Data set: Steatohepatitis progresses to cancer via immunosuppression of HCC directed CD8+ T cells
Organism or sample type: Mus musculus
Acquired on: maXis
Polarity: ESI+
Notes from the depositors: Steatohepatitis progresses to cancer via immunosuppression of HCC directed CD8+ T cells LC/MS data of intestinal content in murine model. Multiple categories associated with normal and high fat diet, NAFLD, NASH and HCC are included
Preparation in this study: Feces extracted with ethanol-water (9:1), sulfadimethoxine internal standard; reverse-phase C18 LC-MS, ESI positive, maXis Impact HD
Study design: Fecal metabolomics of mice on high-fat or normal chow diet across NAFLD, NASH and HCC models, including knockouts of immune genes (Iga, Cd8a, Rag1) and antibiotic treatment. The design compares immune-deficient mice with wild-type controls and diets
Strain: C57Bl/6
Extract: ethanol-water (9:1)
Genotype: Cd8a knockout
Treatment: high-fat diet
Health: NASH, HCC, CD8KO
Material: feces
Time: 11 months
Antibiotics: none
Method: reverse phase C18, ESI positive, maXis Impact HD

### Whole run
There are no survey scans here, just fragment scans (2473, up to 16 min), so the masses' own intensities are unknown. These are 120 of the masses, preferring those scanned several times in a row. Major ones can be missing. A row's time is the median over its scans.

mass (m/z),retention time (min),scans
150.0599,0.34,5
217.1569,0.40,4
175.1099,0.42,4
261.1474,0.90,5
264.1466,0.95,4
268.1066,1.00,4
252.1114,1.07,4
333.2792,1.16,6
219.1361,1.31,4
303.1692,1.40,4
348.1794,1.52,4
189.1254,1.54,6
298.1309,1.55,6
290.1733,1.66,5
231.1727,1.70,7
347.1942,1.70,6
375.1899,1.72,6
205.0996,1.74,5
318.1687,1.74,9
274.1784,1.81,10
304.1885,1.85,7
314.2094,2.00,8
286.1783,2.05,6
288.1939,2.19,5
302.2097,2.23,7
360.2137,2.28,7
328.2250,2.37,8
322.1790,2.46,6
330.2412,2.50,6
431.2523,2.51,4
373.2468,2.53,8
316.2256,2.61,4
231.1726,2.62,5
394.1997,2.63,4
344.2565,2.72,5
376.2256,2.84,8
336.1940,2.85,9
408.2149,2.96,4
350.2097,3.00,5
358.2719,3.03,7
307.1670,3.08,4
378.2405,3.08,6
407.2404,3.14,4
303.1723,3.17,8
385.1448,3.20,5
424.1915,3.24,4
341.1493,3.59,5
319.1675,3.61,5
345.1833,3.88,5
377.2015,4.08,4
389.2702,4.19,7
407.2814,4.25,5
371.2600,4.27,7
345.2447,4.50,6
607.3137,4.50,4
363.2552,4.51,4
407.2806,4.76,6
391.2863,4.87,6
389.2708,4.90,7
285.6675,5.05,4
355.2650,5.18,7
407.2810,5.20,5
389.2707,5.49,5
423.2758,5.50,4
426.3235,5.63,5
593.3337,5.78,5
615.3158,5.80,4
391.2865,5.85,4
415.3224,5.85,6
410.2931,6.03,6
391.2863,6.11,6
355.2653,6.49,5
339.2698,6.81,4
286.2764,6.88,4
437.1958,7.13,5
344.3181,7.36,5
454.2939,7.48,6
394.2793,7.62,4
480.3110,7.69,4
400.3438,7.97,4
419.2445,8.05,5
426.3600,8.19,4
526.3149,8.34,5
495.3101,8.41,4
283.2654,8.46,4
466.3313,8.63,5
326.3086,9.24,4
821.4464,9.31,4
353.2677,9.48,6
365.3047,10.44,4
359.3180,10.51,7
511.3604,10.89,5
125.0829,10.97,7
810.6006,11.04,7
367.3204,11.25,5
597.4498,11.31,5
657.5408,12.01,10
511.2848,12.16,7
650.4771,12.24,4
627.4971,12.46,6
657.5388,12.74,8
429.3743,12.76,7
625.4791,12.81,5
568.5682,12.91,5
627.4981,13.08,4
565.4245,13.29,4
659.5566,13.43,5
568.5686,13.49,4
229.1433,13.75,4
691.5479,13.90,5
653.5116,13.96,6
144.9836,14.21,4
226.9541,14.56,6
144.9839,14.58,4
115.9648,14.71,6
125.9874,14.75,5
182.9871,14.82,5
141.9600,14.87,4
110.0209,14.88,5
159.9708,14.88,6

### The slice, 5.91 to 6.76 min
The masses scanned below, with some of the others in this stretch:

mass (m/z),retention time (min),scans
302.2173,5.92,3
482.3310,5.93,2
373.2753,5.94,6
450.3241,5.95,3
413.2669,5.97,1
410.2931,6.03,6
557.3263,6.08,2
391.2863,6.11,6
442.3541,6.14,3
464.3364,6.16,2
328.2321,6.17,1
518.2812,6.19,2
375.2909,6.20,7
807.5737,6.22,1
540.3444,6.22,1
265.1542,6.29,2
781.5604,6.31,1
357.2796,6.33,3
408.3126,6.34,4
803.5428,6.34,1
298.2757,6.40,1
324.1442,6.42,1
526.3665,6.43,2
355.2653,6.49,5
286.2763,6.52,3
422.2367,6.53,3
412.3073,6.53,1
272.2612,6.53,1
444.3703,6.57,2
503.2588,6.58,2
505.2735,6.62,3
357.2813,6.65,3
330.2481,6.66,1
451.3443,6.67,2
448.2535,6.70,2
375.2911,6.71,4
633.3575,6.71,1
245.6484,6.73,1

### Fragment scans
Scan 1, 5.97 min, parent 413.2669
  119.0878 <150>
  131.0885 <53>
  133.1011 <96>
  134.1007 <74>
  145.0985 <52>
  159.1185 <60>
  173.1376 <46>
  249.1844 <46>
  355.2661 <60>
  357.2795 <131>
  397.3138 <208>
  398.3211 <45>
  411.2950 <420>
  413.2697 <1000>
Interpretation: Ion formula probably C24H38NaO4+. This scan alone may not settle the call.

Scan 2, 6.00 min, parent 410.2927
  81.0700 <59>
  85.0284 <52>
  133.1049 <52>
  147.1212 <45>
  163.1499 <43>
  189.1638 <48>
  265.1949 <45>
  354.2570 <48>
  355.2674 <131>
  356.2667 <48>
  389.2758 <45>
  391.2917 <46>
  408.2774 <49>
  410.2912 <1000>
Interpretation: Ion formula probably C23H40NO5+. This scan alone may not settle the call.

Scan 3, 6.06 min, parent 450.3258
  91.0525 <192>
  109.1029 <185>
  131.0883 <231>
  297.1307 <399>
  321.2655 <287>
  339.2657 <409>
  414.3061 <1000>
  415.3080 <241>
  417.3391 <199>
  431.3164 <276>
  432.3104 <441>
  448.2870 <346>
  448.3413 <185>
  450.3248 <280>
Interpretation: Losses from the precursor: 2 H2O to 414.3061. Ion formula C26H44NO5+; adduct and structure open. This scan alone may not settle the call.

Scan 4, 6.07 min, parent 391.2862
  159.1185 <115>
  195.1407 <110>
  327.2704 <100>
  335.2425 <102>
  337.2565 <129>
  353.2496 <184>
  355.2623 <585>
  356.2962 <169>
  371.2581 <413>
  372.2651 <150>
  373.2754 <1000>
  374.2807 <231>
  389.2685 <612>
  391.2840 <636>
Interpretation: Losses from the precursor: H2O to 373.2754, 2 H2O to 355.2623, 3 H2O to 337.2565. Peaks explained: 373.2754 C24H37O3+, 355.2623 C24H35O2+. Ion formula C24H39O4+; adduct and structure open.

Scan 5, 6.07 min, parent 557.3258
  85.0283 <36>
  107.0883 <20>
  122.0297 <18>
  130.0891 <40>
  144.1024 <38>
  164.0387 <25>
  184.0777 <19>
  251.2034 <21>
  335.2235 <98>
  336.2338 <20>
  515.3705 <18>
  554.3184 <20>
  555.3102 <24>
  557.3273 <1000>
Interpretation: Unassigned.

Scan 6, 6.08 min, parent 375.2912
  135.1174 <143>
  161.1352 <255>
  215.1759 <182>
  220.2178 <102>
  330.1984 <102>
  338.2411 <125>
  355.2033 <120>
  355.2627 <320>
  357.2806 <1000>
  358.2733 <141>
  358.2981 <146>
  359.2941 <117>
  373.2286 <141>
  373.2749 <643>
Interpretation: Losses from the precursor: H2O to 357.2806. Fragments: 357.2806 C24H37O2+, 135.1174 C10H15+. Ion formula probably C24H39O3+.

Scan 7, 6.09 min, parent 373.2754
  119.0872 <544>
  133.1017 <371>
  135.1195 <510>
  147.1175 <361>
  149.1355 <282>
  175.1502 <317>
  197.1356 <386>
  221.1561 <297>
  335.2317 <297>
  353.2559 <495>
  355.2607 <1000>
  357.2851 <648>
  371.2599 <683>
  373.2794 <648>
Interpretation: Low-mass fragments fit 133.1017 C10H13+.

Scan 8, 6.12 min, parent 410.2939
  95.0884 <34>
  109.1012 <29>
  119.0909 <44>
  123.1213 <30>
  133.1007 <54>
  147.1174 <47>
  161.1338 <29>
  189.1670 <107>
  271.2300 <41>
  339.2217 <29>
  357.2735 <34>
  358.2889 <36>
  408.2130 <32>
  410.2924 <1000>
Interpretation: Ion formula probably C23H40NO5+. This scan alone may not settle the call.

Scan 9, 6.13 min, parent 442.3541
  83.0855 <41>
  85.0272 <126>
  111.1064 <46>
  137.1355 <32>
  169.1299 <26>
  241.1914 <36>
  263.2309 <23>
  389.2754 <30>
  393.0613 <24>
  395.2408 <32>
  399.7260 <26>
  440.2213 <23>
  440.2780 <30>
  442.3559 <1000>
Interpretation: Ion formula probably C25H48NO5+. This scan alone may not settle the call.

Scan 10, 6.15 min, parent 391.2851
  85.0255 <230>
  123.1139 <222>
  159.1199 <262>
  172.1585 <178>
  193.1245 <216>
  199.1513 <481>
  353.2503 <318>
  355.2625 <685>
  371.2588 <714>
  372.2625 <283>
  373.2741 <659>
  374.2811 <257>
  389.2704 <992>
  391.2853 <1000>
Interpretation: Losses from the precursor: H2O to 373.2741, 2 H2O to 355.2625. Fragment formulas: 373.2741 C24H37O3+, 355.2625 C24H35O2+. Ion formula C24H39O4+; adduct and structure open.

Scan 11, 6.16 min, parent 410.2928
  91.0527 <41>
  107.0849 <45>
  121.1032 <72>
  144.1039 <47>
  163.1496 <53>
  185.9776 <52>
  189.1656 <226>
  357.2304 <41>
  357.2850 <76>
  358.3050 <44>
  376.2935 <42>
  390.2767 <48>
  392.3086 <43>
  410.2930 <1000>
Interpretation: Ion formula probably C23H40NO5+. This scan alone may not settle the call.

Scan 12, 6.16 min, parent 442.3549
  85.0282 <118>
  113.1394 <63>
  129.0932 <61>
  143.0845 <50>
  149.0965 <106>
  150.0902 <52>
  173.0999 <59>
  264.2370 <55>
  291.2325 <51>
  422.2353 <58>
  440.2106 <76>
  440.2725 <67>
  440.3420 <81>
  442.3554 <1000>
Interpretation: Ion formula probably C25H48NO5+. This scan alone may not settle the call.

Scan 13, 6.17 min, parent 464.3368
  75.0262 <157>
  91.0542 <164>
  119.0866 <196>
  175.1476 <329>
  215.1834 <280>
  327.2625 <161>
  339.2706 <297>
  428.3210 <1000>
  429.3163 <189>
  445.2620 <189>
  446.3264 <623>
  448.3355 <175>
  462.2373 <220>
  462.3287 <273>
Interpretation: Losses from the precursor: H2O to 446.3264. Fragments: 446.3264 C27H44NO4+, 339.2706 C24H35O+, 175.1476 C13H19+, 119.0866 C9H11+, 91.0542 C7H7+. Ion formula probably C27H46NO5+.

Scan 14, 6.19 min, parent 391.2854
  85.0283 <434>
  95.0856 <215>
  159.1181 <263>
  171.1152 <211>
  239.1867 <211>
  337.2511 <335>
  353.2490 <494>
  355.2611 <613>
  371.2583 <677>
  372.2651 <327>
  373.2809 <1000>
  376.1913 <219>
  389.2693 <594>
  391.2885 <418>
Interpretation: Losses from the precursor: 3 H2O to 337.2511. Assigned ions: 355.2611 C24H35O2+, 337.2511 C24H33O+, 171.1152 C13H15+, 159.1181 C12H15+, 95.0856 C7H11+, 85.0283 C4H5O2+. Ion formula probably C24H39O4+.

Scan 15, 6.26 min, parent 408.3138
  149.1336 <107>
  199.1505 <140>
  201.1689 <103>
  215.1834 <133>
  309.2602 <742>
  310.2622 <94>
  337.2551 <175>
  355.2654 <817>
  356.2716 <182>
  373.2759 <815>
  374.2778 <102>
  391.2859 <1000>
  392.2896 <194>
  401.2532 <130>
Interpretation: Losses from the precursor: NH3 to 391.2859, H2O + NH3 to 373.2759. Tentatively 12-Ketolithocholic acid, CC(CCC(=O)O)C1CCC2C3CCC4CC(O)CCC4(C)C3CC(=O)C12C (C24H38O4, [M+NH4]+). Class: Steroids and steroid derivatives.
Ranked candidates for C24H38O4 [M+NH4]+: 12-Ketolithocholic acid, CC(CCC(=O)O)C1CCC2C3CCC4CC(O)CCC4(C)C3CC(=O)C12C, p=0.56; 7beta-Hydroxy-12-oxo-5beta-cholan-24-oic Acid, CC(CCC(=O)O)C1CCC2C3C(O)CC4CCCCC4(C)C3CC(=O)C12C, p=0.07; 3a,7k-chenodeoxy-cholic-acid, CC(CCC(=O)O)C1CCC2C3C(=O)CC4CC(O)CCC4(C)C3CCC12C, p=0.06; other, p=0.31

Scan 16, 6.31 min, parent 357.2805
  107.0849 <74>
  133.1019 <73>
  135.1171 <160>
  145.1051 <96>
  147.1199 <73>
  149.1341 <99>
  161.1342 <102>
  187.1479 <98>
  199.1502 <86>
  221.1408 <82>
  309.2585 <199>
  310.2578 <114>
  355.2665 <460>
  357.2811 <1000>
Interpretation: Assigned ions: 309.2585 C23H33+, 199.1502 C15H19+, 187.1479 C14H19+, 149.1341 C11H17+, 135.1171 C10H15+, 107.0849 C8H11+. Ion formula probably C24H37O2+.

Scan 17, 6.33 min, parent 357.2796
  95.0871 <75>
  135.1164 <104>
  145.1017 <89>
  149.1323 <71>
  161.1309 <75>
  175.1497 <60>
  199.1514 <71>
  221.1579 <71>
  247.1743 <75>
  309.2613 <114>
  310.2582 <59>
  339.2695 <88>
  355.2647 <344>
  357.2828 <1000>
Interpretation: Losses from the precursor: H2O to 339.2695. Assigned ions: 339.2695 C24H35O+, 145.1017 C11H13+, 135.1164 C10H15+, 95.0871 C7H11+. Ion formula probably C24H37O2+.

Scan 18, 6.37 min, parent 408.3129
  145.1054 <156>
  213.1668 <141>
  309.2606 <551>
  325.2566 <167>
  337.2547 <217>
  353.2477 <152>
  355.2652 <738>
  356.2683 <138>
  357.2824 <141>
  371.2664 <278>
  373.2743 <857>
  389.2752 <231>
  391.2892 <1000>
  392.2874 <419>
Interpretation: Losses from the precursor: NH3 to 391.2892, H2O + NH3 to 373.2743. Ion formula C24H42NO4+; adduct and structure open. This scan alone may not settle the call.

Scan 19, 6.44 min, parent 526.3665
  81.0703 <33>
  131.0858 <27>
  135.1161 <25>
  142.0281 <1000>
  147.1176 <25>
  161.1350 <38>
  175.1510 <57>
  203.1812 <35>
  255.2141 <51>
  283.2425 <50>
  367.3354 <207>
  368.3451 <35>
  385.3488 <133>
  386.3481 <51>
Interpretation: Losses from the precursor: C2H8NO4P to 385.3488. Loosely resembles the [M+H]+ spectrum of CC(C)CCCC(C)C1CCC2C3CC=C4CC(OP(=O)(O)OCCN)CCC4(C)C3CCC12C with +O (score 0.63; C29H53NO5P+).

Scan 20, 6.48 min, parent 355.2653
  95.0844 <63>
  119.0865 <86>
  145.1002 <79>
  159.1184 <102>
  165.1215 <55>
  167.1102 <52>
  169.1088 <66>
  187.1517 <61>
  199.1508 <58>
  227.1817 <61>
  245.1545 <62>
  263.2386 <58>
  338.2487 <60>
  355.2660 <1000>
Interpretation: Ion formula C24H35O2+; adduct and structure open. This scan alone may not settle the call.

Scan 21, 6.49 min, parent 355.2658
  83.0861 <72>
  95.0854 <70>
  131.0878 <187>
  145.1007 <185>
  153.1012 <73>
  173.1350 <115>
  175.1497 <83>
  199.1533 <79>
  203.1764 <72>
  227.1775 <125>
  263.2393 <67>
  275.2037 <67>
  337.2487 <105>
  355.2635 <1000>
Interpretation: Ion formula C24H35O2+; adduct and structure open. This scan alone may not settle the call.

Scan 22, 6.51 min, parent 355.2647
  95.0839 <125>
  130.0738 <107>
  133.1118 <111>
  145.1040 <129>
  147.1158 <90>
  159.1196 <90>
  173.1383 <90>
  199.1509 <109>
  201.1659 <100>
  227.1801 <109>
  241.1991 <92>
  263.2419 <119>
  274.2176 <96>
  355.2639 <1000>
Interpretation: Ion formula C24H35O2+; adduct and structure open. This scan alone may not settle the call.

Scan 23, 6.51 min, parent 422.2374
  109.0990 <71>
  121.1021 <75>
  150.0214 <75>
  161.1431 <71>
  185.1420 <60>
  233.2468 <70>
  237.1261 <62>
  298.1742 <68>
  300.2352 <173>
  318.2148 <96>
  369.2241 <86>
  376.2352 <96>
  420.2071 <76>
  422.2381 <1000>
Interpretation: Ion formula probably C23H36NO4S+. This scan alone may not settle the call.

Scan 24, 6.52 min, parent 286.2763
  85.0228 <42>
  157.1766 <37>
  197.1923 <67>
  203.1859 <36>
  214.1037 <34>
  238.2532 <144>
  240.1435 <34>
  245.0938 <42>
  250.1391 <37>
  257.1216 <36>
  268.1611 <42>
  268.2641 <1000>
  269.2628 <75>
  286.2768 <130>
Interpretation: Losses from the precursor: H2O to 268.2641. Ion formula C17H36NO2+; adduct and structure open. This scan alone may not settle the call.

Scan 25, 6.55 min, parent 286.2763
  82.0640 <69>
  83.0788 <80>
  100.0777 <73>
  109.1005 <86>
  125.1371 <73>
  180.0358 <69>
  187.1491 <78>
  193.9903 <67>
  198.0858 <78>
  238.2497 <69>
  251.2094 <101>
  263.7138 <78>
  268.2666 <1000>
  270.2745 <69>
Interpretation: Losses from the precursor: H2O to 268.2666. Ion formula probably C17H36NO2+.

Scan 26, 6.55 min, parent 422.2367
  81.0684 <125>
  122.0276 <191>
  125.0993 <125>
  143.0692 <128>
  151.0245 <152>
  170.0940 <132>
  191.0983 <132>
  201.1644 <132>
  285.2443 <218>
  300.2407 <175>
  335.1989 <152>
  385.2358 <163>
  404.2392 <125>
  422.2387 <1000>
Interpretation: [M+H-H2O]+ of C23H37NO5S; a weak lead is LTE4, CCCCCC=CCC=CC=CC=CC(SCC(N)C(=O)O)C(O)CCCC(=O)O or something close to it. This scan alone may not settle the call.

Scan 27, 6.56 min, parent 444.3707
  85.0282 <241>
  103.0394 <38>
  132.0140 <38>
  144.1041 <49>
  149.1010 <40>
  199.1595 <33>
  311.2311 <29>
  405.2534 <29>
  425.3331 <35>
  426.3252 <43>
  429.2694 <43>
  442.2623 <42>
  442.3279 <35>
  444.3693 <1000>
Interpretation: Ion formula probably C25H50NO5+. This scan alone may not settle the call.

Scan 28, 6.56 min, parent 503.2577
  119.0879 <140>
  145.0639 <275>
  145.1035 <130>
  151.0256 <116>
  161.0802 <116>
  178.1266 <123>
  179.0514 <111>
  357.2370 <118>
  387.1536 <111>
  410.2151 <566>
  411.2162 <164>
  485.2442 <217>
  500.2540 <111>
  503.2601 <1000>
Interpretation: Losses from the precursor: H2O to 485.2442. Tentative formulas, best first: C27H39N2O5S+, score 0.27.

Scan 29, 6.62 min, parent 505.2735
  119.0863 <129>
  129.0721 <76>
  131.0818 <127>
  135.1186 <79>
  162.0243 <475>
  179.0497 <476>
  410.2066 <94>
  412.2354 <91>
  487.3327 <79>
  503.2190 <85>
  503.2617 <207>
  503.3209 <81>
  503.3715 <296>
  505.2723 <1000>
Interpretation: Assigned ions: 131.0818 C5H11N2O2+, 129.0721 C7H13S+, 119.0863 C9H11+. Ion formula probably C27H41N2O5S+.
Ranked candidates for C27H42N2O6S [M+H-H2O]+: CCCCCCCc1ccc(CC=CC(SCC(N)C(=O)NCC(=O)O)C(O)CCCC(=O)O)cc1, p=0.19; CCCCCCCc1ccccc1CC=CC(SCC(N)C(=O)NCC(=O)O)C(O)CCCC(=O)O, p=0.07; other, p=0.74

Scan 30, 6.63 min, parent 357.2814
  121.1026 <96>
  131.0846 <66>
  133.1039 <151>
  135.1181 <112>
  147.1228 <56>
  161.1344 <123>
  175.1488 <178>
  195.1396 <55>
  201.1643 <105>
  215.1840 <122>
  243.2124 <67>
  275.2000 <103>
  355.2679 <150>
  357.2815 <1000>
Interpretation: Assigned product ions: 275.2000 C18H27O2+, 201.1643 C15H21+, 175.1488 C13H19+, 135.1181 C10H15+. Ion formula probably C24H37O2+.

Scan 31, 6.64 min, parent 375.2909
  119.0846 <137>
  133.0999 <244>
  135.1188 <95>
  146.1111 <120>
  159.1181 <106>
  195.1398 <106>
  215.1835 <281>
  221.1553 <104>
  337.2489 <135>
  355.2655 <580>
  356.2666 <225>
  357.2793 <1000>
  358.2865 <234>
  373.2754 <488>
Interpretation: Losses from the precursor: H2O to 357.2793. Peaks explained: 357.2793 C24H37O2+, 159.1181 C12H15+, 133.0999 C10H13+, 119.0846 C9H11+. Ion formula probably C24H39O3+. Class: Steroids and steroid derivatives.

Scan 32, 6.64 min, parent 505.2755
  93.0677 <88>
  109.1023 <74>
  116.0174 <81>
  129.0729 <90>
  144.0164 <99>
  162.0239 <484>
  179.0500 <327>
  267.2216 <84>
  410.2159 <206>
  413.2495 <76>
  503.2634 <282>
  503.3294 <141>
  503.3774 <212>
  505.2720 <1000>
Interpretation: Low-mass fragments fit 109.1023 C8H13+.

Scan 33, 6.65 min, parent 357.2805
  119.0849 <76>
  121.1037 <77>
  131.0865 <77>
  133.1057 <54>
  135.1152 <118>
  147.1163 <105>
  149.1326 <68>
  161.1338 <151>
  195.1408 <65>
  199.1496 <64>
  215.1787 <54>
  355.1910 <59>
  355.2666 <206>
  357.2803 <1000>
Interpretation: Assigned ions: 161.1338 C12H17+, 147.1163 C11H15+, 135.1152 C10H15+, 131.0865 C10H11+. Ion formula probably C24H37O2+.

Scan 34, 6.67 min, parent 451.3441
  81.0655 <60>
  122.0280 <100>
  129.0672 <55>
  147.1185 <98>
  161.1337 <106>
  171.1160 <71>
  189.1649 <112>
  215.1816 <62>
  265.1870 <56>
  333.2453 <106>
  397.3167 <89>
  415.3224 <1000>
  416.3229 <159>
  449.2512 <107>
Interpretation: Losses from the precursor: 2 H2O to 415.3224. Fragments: 415.3224 C27H43O3+, 333.2453 C21H33O3+, 189.1649 C14H21+, 161.1337 C12H17+. Ion formula probably C27H47O5+.

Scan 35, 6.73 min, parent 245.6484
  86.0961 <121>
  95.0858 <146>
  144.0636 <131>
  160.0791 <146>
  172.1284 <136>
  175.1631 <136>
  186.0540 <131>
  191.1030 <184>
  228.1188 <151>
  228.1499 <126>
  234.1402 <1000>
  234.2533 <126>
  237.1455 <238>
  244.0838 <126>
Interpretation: Unassigned.

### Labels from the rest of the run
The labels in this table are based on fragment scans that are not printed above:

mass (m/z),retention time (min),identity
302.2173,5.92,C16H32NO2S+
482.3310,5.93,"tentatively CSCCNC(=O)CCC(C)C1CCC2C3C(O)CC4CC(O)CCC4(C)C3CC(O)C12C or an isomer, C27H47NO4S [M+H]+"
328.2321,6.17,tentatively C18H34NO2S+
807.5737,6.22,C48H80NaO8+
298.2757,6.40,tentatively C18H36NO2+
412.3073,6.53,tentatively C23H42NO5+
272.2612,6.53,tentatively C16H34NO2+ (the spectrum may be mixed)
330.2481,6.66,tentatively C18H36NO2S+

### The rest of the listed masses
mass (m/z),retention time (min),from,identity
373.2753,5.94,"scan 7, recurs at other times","not assigned (perhaps background, or a peak's tail)"
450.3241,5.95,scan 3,probably C26H44NO5+
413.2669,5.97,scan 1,tentatively C24H38NaO4+
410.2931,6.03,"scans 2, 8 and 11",tentatively C23H40NO5+
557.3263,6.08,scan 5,not assigned
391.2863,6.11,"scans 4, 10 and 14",probably C24H39O4+
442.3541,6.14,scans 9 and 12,tentatively C25H48NO5+
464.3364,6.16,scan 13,tentatively C27H46NO5+
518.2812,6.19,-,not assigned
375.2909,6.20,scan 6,tentatively C24H39O3+
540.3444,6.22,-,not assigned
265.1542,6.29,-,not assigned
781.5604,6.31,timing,probably [2M+H]+ of the molecule that gives 408.3126 (tentatively 12-Ketolithocholic acid)
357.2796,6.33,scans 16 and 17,tentatively C24H37O2+
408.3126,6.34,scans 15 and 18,"tentatively 12-Ketolithocholic acid, C24H38O4 [M+NH4]+"
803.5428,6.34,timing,probably [2M+Na]+ of the molecule that gives 408.3126 (tentatively 12-Ketolithocholic acid)
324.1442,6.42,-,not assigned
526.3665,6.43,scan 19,not assigned
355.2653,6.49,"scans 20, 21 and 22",probably C24H35O2+
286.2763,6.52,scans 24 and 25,probably C17H36NO2+
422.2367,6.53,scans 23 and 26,"tentatively LTE4 or an isomer, C23H37NO5S [M+H-H2O]+"
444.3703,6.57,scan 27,tentatively C25H50NO5+
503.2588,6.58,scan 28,not assigned
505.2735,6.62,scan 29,tentatively C27H41N2O5S+
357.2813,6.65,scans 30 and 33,tentatively C24H37O2+
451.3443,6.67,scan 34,tentatively C27H47O5+
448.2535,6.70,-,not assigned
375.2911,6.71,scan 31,tentatively C24H39O3+
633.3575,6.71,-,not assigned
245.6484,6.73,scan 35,not assigned

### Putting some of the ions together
- At 6.34 min, 3 masses probably come from one molecule, tentatively 12-Ketolithocholic acid (C24H38O4): 408.3126 [M+NH4]+, 781.5604 [2M+H]+ and 803.5428 [2M+Na]+.